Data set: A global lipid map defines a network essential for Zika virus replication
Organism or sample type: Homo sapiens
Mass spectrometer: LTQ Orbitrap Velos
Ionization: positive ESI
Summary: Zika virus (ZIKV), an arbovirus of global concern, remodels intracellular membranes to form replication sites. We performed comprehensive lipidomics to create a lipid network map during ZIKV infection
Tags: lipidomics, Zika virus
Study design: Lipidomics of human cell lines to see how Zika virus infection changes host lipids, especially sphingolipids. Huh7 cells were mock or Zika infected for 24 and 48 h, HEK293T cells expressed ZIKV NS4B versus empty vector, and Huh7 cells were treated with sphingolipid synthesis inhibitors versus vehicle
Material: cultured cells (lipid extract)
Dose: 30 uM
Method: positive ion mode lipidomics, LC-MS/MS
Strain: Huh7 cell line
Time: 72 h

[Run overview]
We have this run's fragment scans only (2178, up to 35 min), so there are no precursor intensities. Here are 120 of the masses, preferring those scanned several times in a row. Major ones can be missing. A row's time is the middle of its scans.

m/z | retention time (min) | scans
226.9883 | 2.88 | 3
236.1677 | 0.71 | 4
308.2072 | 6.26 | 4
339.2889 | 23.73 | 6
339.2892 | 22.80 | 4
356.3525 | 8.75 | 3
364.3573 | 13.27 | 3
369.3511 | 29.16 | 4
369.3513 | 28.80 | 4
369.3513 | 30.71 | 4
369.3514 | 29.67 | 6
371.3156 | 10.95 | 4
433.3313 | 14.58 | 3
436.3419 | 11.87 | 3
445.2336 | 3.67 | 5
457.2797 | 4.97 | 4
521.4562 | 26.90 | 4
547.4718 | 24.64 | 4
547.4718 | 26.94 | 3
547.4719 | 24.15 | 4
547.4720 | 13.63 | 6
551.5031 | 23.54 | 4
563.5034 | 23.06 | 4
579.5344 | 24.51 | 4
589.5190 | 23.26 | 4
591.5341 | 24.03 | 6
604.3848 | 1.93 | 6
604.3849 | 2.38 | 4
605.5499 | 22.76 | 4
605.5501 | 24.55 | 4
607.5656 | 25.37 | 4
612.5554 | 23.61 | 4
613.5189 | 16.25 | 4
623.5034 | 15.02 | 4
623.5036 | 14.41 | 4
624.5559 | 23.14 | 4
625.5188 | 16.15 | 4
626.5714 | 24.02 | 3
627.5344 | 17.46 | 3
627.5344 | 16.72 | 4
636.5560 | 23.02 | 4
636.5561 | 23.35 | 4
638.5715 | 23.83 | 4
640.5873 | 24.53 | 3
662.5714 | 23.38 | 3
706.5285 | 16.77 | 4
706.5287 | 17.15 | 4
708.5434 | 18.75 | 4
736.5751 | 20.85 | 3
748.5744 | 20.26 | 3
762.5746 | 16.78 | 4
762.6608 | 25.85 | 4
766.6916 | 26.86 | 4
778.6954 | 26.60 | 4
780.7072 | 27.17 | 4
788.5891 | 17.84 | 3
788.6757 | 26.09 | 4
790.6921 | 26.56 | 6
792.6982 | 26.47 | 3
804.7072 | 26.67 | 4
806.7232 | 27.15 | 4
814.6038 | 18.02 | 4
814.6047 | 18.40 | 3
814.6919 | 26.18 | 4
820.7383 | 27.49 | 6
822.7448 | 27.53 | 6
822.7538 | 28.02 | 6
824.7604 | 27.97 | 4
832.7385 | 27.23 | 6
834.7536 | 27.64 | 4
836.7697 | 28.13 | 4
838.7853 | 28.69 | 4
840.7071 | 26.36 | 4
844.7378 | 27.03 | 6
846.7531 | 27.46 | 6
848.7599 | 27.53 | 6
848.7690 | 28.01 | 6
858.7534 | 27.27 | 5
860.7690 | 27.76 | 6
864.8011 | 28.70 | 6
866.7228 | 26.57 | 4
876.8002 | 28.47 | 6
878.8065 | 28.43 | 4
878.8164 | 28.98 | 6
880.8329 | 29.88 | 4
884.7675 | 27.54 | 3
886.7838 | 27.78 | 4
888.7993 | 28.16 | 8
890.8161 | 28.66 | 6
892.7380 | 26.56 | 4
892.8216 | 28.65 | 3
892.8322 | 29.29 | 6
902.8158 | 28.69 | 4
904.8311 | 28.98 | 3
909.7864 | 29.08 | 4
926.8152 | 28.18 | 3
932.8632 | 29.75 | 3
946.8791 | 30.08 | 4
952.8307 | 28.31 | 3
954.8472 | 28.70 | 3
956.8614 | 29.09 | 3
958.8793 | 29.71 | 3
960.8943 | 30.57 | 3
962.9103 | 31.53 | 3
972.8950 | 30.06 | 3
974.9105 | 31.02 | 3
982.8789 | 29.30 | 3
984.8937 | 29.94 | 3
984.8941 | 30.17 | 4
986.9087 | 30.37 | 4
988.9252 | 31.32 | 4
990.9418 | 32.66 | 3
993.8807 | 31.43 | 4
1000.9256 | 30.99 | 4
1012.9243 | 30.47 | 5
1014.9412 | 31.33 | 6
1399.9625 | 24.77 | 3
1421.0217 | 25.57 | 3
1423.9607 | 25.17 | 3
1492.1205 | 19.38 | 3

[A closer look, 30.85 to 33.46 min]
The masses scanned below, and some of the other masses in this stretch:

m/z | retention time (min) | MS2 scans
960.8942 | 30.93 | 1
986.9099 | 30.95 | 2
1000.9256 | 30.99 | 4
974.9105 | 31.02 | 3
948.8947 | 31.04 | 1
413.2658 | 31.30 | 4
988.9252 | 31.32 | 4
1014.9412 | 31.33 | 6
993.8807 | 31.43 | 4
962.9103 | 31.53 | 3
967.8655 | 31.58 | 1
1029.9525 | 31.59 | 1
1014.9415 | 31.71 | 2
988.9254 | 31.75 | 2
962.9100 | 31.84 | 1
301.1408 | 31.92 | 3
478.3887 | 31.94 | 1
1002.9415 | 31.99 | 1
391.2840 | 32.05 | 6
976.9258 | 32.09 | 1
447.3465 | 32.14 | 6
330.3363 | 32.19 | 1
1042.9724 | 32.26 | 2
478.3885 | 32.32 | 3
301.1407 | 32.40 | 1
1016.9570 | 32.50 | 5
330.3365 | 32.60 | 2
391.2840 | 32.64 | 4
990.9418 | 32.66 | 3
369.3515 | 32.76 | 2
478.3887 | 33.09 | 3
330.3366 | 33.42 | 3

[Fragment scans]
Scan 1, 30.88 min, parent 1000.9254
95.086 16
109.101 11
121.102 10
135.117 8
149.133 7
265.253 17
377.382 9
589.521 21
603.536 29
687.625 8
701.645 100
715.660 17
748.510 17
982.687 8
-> [M+NH4]+ of TG 61:3, C64H118O6 (rule-based lipid annotation). Sum composition; the individual chains are not resolved.
Peak formulas, by exact mass:
- 95.086: C7H11+
- 109.101: C8H13+
- 121.102: C9H13+
- 135.117: C10H15+
- 149.133: C11H17+
- 265.253: C18H33O+
- 589.521: C38H69O4+
- 603.536: C39H71O4+
- 701.645: C46H85O4+
- 715.660: C47H87O4+

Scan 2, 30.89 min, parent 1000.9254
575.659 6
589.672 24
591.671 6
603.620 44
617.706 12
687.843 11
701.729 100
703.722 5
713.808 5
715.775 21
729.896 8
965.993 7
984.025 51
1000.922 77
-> Tentative composition C64H122NO6+.

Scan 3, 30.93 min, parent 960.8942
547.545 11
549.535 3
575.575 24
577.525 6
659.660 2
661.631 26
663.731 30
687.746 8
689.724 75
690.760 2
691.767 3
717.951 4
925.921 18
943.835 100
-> Tentative composition C61H118NO6+.

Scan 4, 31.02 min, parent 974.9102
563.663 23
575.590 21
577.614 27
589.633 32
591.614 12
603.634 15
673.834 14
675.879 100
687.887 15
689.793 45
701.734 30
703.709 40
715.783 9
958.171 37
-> Tentative composition C62H120NO6+.

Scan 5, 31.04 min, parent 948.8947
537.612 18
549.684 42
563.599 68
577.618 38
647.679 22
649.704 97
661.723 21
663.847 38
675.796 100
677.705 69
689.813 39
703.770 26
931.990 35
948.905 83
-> Tentative composition C60H118NO6+.

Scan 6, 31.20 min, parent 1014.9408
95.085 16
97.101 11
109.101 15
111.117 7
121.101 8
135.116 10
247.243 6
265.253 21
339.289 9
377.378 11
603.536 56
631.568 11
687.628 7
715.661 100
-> Lipid: TG 62:3 (C65H120O6, [M+NH4]+).
Peak formulas, by exact mass:
- 95.085: C7H11+
- 97.101: C7H13+
- 109.101: C8H13+
- 111.117: C8H15+
- 121.101: C9H13+
- 135.116: C10H15+
- 265.253: C18H33O+
- 339.289: C21H39O3+
- 377.378: C26H49O+
- 603.536: C39H71O4+
- 631.568: C41H75O4+
- 687.628: C45H83O4+
- 715.661: C47H87O4+

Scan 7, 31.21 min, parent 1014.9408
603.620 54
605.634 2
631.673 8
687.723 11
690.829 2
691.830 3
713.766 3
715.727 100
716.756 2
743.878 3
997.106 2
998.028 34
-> Ion formula C65H124NO6+; adduct and structure open. A better scan would help confirm this.

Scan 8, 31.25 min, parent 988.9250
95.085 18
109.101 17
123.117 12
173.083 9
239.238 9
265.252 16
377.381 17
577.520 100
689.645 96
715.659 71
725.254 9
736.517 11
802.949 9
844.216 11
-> Level 3: TG 60:2 | C63H118O6 | [M+NH4]+.
Peak formulas, by exact mass:
- 95.085: C7H11+
- 109.101: C8H13+
- 123.117: C9H15+
- 239.238: C16H31O+
- 265.252: C18H33O+
- 577.520: C37H69O4+
- 689.645: C45H85O4+
- 715.659: C47H87O4+

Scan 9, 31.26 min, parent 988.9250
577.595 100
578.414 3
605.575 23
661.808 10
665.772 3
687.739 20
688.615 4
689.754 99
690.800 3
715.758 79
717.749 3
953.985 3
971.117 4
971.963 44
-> Tentative composition C63H122NO6+. Estimated probability 0.85. Class: Glycerolipids.
Peak formulas, by exact mass:
- 687.739: C48H95O+
- 689.754: C48H97O+

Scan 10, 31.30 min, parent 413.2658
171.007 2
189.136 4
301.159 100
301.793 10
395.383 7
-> Tentative composition C24H38NaO4+. Another ion of the same compound would help confirm this. Some main peaks are unassigned, so the spectrum may be mixed.

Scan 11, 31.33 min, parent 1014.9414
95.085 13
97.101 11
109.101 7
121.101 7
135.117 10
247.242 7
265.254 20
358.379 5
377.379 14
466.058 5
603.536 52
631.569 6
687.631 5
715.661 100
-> [M+NH4]+ of TG 62:3, C65H120O6 (rule-based lipid annotation). Sum composition; the individual chains are not resolved.
Peak formulas, by exact mass:
- 95.085: C7H11+
- 97.101: C7H13+
- 109.101: C8H13+
- 121.101: C9H13+
- 135.117: C10H15+
- 247.242: C18H31+
- 377.379: C26H49O+
- 603.536: C39H71O4+
- 631.569: C41H75O4+
- 687.631: C45H83O4+
- 715.661: C47H87O4+

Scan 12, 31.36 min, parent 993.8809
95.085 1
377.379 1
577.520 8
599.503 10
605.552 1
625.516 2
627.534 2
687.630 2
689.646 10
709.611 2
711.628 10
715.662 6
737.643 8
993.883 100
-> Tentative composition C63H118NaO6+.
Peak formulas, by exact mass:
- 95.085: C7H11+
- 377.379: C26H49O+
- 577.520: C37H69O4+
- 605.552: C39H73O4+
- 625.516: C39H70NaO4+
- 687.630: C45H83O4+
- 689.646: C45H85O4+
- 709.611: C45H82NaO4+
- 715.662: C47H87O4+
- 737.643: C47H86NaO4+
- 993.883: C63H118NaO6+ precursor

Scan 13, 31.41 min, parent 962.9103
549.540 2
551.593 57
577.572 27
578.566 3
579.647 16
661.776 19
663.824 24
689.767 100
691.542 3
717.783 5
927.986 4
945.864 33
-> Tentative composition C61H120NO6+.

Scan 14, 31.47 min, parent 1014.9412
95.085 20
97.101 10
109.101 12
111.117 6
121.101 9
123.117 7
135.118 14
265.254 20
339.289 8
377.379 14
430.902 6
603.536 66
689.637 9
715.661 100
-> [M+NH4]+ of TG 62:3, C65H120O6 (rule-based lipid annotation).
Peak formulas, by exact mass:
- 95.085: C7H11+
- 97.101: C7H13+
- 109.101: C8H13+
- 111.117: C8H15+
- 121.101: C9H13+
- 123.117: C9H15+
- 135.118: C10H15+
- 339.289: C21H39O3+
- 377.379: C26H49O+
- 603.536: C39H71O4+
- 715.661: C47H87O4+

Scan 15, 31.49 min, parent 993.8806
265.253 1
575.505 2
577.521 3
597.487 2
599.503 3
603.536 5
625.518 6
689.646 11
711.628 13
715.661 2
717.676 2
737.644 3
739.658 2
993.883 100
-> Tentative composition C63H118NaO6+.
Peak formulas, by exact mass:
- 265.253: C18H33O+
- 575.505: C37H67O4+
- 577.521: C37H69O4+
- 597.487: C37H66NaO4+
- 603.536: C39H71O4+
- 625.518: C39H70NaO4+
- 689.646: C45H85O4+
- 715.661: C47H87O4+
- 737.644: C47H86NaO4+
- 993.883: C63H118NaO6+ precursor

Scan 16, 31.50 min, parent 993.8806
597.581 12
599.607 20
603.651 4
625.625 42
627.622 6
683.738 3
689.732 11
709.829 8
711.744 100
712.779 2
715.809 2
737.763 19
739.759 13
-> Ion formula C63H118NaO6+; adduct and structure open. A better scan would help confirm this.

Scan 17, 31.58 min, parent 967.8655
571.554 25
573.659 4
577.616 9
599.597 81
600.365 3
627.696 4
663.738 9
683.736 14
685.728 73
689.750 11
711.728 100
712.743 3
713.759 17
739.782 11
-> Tentative composition C61H116NaO6+. Another ion of the same compound would help confirm this.

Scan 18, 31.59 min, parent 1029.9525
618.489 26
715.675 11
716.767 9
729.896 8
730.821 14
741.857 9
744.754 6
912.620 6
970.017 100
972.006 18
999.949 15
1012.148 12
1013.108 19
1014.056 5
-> Tentative composition C65H125N2O6+. Another ion of the same compound would help confirm this.

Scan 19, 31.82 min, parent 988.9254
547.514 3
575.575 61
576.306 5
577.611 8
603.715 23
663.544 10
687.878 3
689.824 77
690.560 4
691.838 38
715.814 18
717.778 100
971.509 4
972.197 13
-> Tentative composition C63H122NO6+.

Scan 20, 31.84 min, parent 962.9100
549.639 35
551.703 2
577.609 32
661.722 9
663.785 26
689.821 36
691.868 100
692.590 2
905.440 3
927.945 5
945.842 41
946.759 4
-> Tentative composition C61H120NO6+.

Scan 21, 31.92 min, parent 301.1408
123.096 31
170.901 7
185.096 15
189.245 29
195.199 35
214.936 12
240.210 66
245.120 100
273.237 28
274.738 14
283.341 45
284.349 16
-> Tentative composition C16H22NaO4+. A better scan would help confirm this.

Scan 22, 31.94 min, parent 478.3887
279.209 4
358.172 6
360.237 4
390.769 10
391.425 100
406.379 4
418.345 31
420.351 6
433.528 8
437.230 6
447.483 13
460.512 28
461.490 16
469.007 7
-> Tentative composition C29H52NO4+. Some main peaks are unassigned, so the spectrum may be mixed.

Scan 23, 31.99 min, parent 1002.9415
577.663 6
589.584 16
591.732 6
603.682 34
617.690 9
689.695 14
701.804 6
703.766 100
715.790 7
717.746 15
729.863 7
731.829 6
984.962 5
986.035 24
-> Tentative composition C64H124NO6+.

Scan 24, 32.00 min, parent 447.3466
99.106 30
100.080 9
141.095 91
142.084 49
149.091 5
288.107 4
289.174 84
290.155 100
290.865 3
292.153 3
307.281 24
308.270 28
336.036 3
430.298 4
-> Tentative composition C28H47O4+. Some main peaks are unassigned, so the spectrum may be mixed.

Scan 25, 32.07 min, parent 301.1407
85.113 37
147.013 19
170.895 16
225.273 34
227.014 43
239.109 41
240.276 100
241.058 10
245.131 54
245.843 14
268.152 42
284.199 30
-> Tentative composition C16H22NaO4+. A better scan would help confirm this.

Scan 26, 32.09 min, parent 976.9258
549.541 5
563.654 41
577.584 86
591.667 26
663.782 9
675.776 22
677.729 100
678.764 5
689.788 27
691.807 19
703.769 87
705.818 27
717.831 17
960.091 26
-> Tentative composition C62H122NO6+.

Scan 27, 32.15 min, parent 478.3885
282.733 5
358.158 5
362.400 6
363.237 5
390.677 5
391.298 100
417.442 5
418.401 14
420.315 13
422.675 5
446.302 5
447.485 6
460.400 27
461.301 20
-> Tentative composition C29H52NO4+. A better scan would help confirm this. Some main peaks are unassigned, so the spectrum may be mixed.

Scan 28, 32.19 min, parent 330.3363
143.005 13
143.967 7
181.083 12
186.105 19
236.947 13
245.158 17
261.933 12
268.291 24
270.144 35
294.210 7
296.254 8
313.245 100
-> Tentative composition C20H44NO2+.

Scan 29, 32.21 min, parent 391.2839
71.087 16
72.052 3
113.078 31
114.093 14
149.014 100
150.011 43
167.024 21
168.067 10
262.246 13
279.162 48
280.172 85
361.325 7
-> Tentative composition C24H39O4+. Some main peaks are unassigned, so the spectrum may be mixed.

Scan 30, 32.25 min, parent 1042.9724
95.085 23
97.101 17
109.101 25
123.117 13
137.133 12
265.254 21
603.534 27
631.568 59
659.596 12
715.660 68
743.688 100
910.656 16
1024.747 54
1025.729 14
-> Ion formula C67H128NO6+; adduct and structure open. Estimated probability 0.99. Class: Glycerolipids.
Peak formulas, by exact mass:
- 95.085: C7H11+
- 97.101: C7H13+
- 109.101: C8H13+
- 123.117: C9H15+
- 137.133: C10H17+
- 603.534: C39H71O4+
- 631.568: C41H75O4+
- 659.596: C43H79O4+
- 715.660: C47H87O4+

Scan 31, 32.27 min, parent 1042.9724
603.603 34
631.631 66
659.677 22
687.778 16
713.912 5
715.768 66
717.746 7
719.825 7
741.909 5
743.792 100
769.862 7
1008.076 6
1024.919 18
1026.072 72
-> Tentative composition C67H128NO6+.

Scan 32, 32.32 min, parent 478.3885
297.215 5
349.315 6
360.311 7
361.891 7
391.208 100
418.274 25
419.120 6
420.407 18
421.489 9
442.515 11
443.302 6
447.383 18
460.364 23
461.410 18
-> Tentative composition C29H52NO4+. A better scan would help confirm this. Some main peaks are unassigned, so the spectrum may be mixed.

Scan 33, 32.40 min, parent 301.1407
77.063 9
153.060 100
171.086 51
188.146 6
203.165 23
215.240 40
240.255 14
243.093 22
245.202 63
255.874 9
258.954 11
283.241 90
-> Tentative composition C16H22NaO4+. A better scan would help confirm this. Some main peaks are unassigned, so the spectrum may be mixed.

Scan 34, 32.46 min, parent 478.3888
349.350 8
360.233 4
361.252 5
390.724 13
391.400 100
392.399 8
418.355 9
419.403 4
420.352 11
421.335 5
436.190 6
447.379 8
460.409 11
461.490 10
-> Tentative composition C29H52NO4+. A better scan would help confirm this. Some main peaks are unassigned, so the spectrum may be mixed.

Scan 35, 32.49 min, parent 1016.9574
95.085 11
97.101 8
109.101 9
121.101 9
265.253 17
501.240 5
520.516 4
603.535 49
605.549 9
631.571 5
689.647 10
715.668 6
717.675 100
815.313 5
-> Level 3: TG 62:2 | C65H122O6 | [M+NH4]+. Only the total of carbons and double bonds is known.
Peak formulas, by exact mass:
- 95.085: C7H11+
- 97.101: C7H13+
- 109.101: C8H13+
- 121.101: C9H13+
- 265.253: C18H33O+
- 603.535: C39H71O4+
- 605.549: C39H73O4+
- 689.647: C45H85O4+
- 717.675: C47H89O4+

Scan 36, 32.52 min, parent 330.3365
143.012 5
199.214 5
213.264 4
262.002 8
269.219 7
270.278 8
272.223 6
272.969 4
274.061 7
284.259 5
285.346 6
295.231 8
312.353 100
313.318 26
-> Tentative composition C20H44NO2+. Some main peaks are unassigned, so the spectrum may be mixed.

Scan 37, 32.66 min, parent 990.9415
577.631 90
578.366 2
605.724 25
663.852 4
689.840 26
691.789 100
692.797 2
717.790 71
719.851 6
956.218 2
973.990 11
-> Tentative composition C63H124NO6+.

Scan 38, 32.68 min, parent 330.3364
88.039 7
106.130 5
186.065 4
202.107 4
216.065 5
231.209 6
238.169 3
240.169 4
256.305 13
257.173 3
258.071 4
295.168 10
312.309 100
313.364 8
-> Tentative composition C20H44NO2+.

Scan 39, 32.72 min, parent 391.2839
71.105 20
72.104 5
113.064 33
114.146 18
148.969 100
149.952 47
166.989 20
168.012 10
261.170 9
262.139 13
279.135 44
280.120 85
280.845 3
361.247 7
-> Tentative composition C24H39O4+. A better scan would help confirm this. Some main peaks are unassigned, so the spectrum may be mixed.

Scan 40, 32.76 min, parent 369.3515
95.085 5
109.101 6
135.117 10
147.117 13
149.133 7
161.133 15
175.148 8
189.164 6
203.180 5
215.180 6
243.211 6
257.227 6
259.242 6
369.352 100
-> Ion formula C27H45+; adduct and structure open. Estimated probability 1.00. Class: Steroids and steroid derivatives.
Peak formulas, by exact mass:
- 95.085: C7H11+
- 109.101: C8H13+
- 135.117: C10H15+
- 147.117: C11H15+
- 149.133: C11H17+
- 161.133: C12H17+
- 175.148: C13H19+
- 189.164: C14H21+
- 203.180: C15H23+
- 215.180: C16H23+
- 243.211: C18H27+
- 257.227: C19H29+
- 259.242: C19H31+
- 369.352: C27H45+ precursor

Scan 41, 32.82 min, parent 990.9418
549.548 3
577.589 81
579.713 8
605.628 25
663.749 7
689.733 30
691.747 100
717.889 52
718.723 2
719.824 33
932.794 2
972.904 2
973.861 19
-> Tentative composition C63H124NO6+.

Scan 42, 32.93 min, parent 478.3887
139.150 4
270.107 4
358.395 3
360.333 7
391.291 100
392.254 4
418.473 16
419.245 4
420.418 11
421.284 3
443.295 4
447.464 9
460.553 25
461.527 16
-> Tentative composition C29H52NO4+. Some main peaks are unassigned, so the spectrum may be mixed.

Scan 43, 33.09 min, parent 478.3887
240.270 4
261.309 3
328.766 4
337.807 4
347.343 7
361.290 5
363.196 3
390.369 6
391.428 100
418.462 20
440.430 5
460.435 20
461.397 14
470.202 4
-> Tentative composition C29H52NO4+. A better scan would help confirm this. Some main peaks are unassigned, so the spectrum may be mixed.

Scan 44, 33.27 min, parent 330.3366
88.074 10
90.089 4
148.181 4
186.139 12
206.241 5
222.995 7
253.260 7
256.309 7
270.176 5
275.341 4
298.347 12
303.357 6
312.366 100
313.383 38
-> Ion formula C20H44NO2+; adduct and structure open.

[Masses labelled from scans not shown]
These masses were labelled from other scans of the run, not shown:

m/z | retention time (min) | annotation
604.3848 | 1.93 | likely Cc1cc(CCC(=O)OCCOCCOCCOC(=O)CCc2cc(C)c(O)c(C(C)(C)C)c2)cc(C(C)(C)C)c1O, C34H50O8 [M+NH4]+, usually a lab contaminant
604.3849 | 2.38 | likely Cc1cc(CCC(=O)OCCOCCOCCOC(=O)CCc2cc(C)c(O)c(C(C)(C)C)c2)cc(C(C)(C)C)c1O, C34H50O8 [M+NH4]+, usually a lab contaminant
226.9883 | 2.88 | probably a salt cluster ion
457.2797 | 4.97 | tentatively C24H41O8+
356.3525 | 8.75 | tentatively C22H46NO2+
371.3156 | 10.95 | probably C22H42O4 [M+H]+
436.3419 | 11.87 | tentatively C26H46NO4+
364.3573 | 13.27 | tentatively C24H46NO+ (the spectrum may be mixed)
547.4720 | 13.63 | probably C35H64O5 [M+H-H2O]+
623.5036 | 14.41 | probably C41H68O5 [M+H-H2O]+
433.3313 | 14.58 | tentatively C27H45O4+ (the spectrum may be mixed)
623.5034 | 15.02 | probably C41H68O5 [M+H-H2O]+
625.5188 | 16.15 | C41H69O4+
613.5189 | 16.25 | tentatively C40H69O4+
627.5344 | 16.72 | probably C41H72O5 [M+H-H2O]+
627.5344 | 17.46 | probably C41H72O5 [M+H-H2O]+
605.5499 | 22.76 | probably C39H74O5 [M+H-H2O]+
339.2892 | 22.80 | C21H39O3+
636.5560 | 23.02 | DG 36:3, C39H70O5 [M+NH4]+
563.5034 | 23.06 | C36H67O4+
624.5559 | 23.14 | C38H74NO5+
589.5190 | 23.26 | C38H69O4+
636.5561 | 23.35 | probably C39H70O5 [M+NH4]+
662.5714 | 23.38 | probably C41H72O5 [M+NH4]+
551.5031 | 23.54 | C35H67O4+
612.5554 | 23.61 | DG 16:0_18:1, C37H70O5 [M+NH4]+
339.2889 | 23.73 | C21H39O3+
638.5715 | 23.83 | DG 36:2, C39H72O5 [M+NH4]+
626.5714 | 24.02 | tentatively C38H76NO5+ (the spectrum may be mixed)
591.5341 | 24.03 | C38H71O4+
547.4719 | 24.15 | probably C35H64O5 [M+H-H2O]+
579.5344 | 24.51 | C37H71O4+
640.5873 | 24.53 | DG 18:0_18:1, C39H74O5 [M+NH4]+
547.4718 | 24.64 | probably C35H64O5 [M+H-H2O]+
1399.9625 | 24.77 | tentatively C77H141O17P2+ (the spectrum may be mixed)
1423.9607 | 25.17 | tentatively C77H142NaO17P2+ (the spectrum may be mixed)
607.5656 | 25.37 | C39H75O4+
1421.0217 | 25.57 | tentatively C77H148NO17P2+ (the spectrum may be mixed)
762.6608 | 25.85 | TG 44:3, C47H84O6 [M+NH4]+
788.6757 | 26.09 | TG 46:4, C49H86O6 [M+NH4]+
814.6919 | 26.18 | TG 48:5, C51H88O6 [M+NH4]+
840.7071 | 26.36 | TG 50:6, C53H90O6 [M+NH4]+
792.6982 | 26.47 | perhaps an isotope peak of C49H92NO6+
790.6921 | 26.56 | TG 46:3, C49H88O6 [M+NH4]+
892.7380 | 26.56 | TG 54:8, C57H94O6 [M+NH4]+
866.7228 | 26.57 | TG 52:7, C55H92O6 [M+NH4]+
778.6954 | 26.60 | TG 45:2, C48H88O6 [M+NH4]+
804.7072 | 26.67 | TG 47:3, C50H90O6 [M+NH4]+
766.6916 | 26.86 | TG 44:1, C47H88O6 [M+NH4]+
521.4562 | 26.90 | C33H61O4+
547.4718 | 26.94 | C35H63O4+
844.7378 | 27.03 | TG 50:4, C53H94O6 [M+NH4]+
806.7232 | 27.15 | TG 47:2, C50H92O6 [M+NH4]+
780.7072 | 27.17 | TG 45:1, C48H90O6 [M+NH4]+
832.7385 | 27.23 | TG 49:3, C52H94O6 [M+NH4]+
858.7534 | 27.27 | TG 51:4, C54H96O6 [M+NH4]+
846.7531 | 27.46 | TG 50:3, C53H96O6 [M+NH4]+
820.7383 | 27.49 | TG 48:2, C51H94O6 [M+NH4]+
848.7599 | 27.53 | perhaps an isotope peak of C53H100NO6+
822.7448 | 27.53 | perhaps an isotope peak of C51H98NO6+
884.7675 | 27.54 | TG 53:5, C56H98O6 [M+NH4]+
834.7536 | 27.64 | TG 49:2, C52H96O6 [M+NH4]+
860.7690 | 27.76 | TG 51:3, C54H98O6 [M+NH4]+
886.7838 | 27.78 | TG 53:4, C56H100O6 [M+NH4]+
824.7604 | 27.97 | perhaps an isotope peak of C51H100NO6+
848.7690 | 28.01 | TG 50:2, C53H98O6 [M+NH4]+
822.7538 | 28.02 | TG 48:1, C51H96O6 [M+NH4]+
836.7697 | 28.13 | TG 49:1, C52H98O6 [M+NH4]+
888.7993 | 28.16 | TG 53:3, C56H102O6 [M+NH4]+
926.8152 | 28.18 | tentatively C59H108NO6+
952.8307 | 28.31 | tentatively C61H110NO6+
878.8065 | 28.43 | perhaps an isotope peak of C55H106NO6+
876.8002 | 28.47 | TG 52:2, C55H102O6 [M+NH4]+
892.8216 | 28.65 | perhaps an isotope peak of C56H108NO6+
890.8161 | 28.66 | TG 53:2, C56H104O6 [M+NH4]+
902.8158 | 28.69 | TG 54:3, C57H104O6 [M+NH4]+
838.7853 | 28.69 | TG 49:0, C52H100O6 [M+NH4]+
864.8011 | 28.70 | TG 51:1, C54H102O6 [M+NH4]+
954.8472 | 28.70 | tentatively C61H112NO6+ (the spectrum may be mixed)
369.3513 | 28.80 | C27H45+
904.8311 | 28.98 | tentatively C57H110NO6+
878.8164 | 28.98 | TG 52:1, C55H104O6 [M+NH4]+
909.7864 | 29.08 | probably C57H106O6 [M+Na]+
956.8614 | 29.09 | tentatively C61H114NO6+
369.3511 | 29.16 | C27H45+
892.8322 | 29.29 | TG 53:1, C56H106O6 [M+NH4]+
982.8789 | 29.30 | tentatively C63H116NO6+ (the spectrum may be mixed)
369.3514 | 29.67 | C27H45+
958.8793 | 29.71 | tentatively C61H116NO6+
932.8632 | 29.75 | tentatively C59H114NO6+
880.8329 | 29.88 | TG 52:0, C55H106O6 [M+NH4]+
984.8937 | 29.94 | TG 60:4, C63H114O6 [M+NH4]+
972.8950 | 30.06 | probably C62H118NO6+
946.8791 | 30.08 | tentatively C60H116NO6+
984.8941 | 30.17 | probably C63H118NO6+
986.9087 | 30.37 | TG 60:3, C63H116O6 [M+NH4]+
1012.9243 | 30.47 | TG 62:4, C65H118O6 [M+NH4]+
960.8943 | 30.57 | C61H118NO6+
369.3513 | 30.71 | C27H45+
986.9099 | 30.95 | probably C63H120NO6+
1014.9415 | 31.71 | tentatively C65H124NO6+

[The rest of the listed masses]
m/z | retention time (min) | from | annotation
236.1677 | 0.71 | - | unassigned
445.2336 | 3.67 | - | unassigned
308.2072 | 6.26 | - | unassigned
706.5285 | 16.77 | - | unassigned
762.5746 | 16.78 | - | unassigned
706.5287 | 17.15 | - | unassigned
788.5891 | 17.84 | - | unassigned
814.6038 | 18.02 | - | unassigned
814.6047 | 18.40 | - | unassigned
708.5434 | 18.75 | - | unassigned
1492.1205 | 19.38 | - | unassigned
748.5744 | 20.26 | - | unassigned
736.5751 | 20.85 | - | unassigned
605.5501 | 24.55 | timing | probably [M+H-H2O]+ of the molecule that gives 640.5873 (DG 18:0_18:1)
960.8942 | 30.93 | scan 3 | tentatively C61H118NO6+
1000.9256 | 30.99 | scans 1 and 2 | TG 61:3, C64H118O6 [M+NH4]+
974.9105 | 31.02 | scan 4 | tentatively C62H120NO6+
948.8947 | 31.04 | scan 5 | tentatively C60H118NO6+
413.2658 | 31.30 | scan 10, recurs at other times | tentatively C24H38NaO4+ (the spectrum may be mixed) (perhaps background, or a peak's tail)
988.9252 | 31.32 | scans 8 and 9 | TG 60:2, C63H118O6 [M+NH4]+
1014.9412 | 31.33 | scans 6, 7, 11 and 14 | TG 62:3, C65H120O6 [M+NH4]+
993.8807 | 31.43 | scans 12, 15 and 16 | tentatively C63H118NaO6+
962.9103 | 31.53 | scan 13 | tentatively C61H120NO6+
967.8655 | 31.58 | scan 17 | tentatively C61H116NaO6+
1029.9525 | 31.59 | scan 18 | tentatively C65H125N2O6+
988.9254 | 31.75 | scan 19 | tentatively C63H122NO6+
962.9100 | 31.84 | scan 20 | tentatively C61H120NO6+
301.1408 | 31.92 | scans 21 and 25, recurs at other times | tentatively C16H22NaO4+ (perhaps background, or a peak's tail)
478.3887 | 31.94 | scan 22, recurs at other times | tentatively C29H52NO4+ (the spectrum may be mixed) (perhaps background, or a peak's tail)
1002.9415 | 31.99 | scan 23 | tentatively C64H124NO6+
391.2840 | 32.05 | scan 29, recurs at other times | tentatively C24H39O4+ (the spectrum may be mixed) (perhaps background, or a peak's tail)
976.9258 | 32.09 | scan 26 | tentatively C62H122NO6+
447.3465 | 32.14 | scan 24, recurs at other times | tentatively C28H47O4+ (the spectrum may be mixed) (perhaps background, or a peak's tail)
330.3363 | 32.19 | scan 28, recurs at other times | tentatively C20H44NO2+ (perhaps background, or a peak's tail)
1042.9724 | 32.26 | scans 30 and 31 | C67H128NO6+
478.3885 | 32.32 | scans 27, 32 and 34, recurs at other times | tentatively C29H52NO4+ (the spectrum may be mixed) (perhaps background, or a peak's tail)
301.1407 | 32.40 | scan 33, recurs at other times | tentatively C16H22NaO4+ (the spectrum may be mixed) (perhaps background, or a peak's tail)
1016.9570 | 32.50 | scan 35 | TG 62:2, C65H122O6 [M+NH4]+
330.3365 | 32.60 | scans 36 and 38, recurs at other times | tentatively C20H44NO2+ (the spectrum may be mixed) (perhaps background, or a peak's tail)
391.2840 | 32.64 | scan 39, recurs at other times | tentatively C24H39O4+ (the spectrum may be mixed) (perhaps background, or a peak's tail)
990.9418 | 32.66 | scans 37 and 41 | tentatively C63H124NO6+
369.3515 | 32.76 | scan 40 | C27H45+
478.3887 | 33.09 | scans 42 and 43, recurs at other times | tentatively C29H52NO4+ (the spectrum may be mixed) (perhaps background, or a peak's tail)
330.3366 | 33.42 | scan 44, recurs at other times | probably C20H44NO2+ (perhaps background, or a peak's tail)

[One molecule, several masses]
- At 24.53 min, 2 masses probably come from one molecule, DG 18:0_18:1 (C39H74O5): 640.5873 [M+NH4]+ and 605.5501 [M+H-H2O]+.